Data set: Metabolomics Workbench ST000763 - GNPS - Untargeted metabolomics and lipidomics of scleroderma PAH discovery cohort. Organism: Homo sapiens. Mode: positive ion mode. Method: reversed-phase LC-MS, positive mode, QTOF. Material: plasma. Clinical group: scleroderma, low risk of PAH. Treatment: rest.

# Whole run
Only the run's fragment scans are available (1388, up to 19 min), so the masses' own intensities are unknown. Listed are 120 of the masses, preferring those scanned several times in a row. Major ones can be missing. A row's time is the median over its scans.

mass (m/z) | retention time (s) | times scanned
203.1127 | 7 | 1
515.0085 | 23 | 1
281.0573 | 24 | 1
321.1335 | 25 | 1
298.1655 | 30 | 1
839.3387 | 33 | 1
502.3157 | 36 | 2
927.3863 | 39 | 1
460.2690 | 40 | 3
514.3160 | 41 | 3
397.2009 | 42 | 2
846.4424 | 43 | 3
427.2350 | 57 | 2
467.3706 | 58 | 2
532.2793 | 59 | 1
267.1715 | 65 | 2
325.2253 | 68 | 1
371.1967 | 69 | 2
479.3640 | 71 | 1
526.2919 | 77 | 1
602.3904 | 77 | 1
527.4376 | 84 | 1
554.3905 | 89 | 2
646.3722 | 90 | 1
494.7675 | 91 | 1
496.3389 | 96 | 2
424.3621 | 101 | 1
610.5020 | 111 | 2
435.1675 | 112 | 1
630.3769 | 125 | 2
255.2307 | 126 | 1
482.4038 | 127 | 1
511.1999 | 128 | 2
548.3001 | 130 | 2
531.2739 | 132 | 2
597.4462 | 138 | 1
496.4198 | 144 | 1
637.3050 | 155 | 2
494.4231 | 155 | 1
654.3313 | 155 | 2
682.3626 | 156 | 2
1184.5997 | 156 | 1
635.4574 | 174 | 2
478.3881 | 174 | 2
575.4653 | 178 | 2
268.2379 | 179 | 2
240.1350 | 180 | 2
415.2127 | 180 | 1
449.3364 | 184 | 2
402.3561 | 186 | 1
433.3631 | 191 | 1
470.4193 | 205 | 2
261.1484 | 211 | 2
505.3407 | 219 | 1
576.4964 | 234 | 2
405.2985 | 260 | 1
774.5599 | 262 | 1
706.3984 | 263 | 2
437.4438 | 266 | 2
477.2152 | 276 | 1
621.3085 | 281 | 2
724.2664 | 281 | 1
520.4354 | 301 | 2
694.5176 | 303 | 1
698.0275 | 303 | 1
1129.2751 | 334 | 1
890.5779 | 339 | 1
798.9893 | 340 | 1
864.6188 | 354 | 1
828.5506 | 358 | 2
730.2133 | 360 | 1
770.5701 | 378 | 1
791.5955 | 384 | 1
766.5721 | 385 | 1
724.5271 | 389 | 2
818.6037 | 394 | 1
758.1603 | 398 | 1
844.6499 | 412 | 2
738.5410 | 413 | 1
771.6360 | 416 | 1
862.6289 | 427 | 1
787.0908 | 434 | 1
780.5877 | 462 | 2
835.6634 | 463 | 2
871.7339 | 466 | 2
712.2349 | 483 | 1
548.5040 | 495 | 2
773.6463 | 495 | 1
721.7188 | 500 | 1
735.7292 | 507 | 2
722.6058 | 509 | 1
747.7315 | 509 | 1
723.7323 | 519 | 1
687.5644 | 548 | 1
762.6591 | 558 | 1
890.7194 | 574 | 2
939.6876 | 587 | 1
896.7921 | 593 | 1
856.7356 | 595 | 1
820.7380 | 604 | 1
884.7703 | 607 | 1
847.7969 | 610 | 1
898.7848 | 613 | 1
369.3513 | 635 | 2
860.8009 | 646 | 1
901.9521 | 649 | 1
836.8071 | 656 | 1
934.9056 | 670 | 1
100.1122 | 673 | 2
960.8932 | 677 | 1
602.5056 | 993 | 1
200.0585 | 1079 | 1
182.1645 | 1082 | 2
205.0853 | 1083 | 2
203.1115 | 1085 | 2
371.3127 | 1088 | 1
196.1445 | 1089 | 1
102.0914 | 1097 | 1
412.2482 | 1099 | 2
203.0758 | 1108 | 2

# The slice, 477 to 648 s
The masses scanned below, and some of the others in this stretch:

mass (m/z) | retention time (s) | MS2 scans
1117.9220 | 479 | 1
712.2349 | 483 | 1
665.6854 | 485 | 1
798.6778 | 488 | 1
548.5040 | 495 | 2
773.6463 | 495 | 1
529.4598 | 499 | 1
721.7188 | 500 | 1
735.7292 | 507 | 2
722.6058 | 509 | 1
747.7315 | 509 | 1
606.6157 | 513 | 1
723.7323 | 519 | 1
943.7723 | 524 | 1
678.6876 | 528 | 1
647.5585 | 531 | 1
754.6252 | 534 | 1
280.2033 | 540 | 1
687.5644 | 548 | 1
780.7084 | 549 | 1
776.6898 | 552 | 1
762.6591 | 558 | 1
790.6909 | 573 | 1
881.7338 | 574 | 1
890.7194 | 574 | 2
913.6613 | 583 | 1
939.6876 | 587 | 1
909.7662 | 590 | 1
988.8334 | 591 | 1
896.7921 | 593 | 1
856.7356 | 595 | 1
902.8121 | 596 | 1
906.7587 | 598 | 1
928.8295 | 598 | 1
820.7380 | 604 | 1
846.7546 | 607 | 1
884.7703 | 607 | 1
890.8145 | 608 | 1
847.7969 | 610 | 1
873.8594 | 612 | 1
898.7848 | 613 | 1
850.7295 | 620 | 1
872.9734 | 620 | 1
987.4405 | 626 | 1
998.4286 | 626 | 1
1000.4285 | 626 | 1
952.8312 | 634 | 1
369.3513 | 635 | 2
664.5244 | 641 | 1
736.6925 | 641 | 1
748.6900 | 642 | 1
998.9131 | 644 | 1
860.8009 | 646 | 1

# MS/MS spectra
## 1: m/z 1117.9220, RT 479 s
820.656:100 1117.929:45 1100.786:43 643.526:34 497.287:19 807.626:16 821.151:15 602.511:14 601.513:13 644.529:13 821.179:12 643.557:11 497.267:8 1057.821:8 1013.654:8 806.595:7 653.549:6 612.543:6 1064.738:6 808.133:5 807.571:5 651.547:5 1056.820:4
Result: Best ion formula, uncertain: C67H126N2O8P+.

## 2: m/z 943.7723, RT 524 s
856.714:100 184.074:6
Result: Best ion formula, uncertain: C57H103N2O8+. Another ion of the same compound would help confirm this.

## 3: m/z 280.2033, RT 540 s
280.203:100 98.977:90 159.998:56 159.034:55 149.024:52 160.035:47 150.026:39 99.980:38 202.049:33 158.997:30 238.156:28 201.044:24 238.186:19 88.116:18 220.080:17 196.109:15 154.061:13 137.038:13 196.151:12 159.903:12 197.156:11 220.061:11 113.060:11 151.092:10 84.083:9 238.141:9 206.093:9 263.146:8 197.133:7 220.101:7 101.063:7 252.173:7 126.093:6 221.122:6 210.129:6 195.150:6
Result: Precursor loses C3H6 to 238.156. Fragments with one fitting formula: 154.061 C6H8N3O2+, 113.060 C6H9O2+. No confident formula. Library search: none.

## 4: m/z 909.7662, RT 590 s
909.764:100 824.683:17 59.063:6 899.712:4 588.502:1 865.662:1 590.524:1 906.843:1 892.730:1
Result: Best ion formula, uncertain: C57H101N2O6+. Another ion of the same compound would help confirm this.

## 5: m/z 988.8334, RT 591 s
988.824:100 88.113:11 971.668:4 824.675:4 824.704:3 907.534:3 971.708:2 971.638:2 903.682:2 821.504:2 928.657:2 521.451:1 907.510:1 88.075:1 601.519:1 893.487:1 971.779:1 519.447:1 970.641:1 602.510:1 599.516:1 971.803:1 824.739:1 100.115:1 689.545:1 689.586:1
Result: Fragments with one fitting formula: 88.113 C5H14N+, 88.075 C4H10NO+. No confident formula. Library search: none.

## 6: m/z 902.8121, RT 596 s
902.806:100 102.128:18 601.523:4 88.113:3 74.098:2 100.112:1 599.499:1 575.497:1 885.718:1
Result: Fragments with one fitting formula: 102.128 C6H16N+, 100.112 C6H14N+. No confident formula. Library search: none.

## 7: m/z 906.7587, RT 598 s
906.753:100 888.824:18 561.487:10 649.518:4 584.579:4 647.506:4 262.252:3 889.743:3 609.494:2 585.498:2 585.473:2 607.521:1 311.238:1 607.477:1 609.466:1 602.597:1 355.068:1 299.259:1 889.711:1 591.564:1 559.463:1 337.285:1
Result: Composition C58H100NO6+; not identified further. Confidence 0.99. Class: Glycerolipids.
Fragment ions: 906.753: C58H100NO6+ precursor | 649.518: C43H69O4+ | 647.506: C43H67O4+ | 609.494: C36H67NO6+• | 607.477: C40H63O4+ | 584.579: C40H74NO+ | 561.487: C36H65O4+ | 311.238: C22H31O+ | 299.259: C18H35O3+ | 262.252: C18H32N+

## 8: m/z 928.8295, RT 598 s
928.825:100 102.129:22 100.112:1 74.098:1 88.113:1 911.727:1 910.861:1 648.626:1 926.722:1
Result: Fragments with one fitting formula: 102.129 C6H16N+, 100.112 C6H14N+. No confident formula. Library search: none.

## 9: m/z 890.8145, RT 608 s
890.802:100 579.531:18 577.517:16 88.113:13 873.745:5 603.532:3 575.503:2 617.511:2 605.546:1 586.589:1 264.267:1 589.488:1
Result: Composition C56H108NO6+; not identified further. Confidence 0.98. Class: Glycerolipids.
Fragment ions: 603.532: C39H71O4+ | 586.589: C40H76NO+ | 577.517: C37H69O4+ | 575.503: C37H67O4+ | 264.267: C18H34N+

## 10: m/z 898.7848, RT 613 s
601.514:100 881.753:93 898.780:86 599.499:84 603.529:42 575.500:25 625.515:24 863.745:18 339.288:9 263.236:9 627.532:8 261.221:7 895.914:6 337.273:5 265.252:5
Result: Composition C57H104NO6+; not identified further.

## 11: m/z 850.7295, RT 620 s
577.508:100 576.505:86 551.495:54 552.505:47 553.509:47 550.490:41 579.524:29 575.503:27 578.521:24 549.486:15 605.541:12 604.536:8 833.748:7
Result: Best ion formula, uncertain: C55H96NO5+. Confidence 0.59.
Fragment ions: 605.541: C38H71NO4+• | 577.508: C36H67NO4+• | 575.503: C37H67O4+ | 549.486: C35H65O4+

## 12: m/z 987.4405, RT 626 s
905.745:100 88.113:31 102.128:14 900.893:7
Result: Fragments with one fitting formula: 102.128 C6H16N+, 88.113 C5H14N+. No confident formula. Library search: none.

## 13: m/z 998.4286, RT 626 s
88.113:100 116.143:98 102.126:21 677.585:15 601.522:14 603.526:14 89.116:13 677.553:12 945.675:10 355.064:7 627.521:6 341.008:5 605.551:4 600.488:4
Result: Fragments with one fitting formula: 116.143 C7H18N+, 88.113 C5H14N+. No confident formula. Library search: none.

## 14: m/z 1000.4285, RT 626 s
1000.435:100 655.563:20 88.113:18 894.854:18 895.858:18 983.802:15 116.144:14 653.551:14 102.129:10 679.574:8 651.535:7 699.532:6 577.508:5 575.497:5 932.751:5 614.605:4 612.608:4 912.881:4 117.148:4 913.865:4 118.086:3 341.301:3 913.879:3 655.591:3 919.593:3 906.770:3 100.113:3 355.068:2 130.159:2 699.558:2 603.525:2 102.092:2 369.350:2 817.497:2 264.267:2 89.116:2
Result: Fragments with one fitting formula: 130.159 C8H20N+, 118.086 C5H12NO2+, 116.144 C7H18N+, 102.129 C6H16N+, 102.092 C5H12NO+, 100.113 C6H14N+. No confident formula. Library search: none.

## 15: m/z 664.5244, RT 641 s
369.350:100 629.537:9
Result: A weak lead: PC O-28:0, C36H74NO7P, [M+H]+. This spectrum alone may not be enough to confirm it. Confidence 0.50.

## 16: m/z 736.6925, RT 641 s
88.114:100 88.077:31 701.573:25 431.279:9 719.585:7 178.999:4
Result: Best ion formula, uncertain: C50H90NO2+. A better scan would help confirm this.

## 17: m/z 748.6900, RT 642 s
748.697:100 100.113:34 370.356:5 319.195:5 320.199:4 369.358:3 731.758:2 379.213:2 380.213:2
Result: Best ion formula, uncertain: C51H90NO2+. Confidence 0.43.

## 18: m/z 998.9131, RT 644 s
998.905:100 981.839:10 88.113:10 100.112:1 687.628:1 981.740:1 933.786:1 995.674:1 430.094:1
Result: Fragments with one fitting formula: 100.112 C6H14N+, 88.113 C5H14N+. No confident formula. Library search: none.

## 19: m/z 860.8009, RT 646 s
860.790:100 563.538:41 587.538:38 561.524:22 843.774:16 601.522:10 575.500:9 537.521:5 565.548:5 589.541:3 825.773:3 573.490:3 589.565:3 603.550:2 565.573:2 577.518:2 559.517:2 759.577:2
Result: Best ion formula, uncertain: C55H106NO5+.
Fragment ions: 825.773: C55H101O4+ | 587.538: C39H71O3+ | 577.518: C37H69O4+ | 563.538: C37H71O3+ | 561.524: C37H69O3+

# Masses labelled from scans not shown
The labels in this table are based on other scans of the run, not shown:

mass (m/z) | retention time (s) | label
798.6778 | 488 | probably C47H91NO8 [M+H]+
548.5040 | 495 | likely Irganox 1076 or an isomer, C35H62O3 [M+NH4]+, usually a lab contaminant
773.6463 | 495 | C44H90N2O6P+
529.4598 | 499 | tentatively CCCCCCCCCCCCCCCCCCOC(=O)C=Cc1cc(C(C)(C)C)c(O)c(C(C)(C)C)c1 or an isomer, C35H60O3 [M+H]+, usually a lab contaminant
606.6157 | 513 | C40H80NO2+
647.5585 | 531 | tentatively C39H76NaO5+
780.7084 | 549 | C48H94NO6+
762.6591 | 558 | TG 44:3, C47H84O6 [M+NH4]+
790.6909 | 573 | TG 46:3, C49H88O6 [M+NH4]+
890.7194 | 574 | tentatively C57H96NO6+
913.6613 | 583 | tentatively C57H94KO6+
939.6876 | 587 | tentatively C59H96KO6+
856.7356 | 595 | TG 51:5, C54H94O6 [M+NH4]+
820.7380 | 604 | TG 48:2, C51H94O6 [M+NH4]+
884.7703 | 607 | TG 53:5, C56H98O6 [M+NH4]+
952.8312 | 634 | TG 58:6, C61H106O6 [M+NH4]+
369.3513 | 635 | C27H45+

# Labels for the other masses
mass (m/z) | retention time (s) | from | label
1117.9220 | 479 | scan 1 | tentatively C67H126N2O8P+
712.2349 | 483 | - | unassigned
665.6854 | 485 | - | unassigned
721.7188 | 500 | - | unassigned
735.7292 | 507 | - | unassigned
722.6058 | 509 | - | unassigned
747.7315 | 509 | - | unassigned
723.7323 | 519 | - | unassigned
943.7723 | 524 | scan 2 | tentatively C57H103N2O8+
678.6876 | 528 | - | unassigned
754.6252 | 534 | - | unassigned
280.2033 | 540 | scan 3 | unassigned
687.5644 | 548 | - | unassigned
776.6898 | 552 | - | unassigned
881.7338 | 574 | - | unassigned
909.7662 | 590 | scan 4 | tentatively C57H101N2O6+
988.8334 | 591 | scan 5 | unassigned
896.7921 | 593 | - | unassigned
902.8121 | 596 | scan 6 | unassigned
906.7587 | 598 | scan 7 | C58H100NO6+
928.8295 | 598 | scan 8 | unassigned
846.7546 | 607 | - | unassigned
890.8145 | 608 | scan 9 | C56H108NO6+
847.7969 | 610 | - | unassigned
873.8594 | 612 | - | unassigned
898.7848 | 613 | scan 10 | probably C57H104NO6+
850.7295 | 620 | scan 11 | tentatively C55H96NO5+
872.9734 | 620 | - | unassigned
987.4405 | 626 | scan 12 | unassigned
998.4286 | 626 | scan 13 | unassigned
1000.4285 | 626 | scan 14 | unassigned
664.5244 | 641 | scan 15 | tentatively PC O-28:0, C36H74NO7P [M+H]+
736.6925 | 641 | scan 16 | tentatively C50H90NO2+
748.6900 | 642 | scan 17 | tentatively C51H90NO2+
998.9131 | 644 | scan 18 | unassigned
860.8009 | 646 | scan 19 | tentatively C55H106NO5+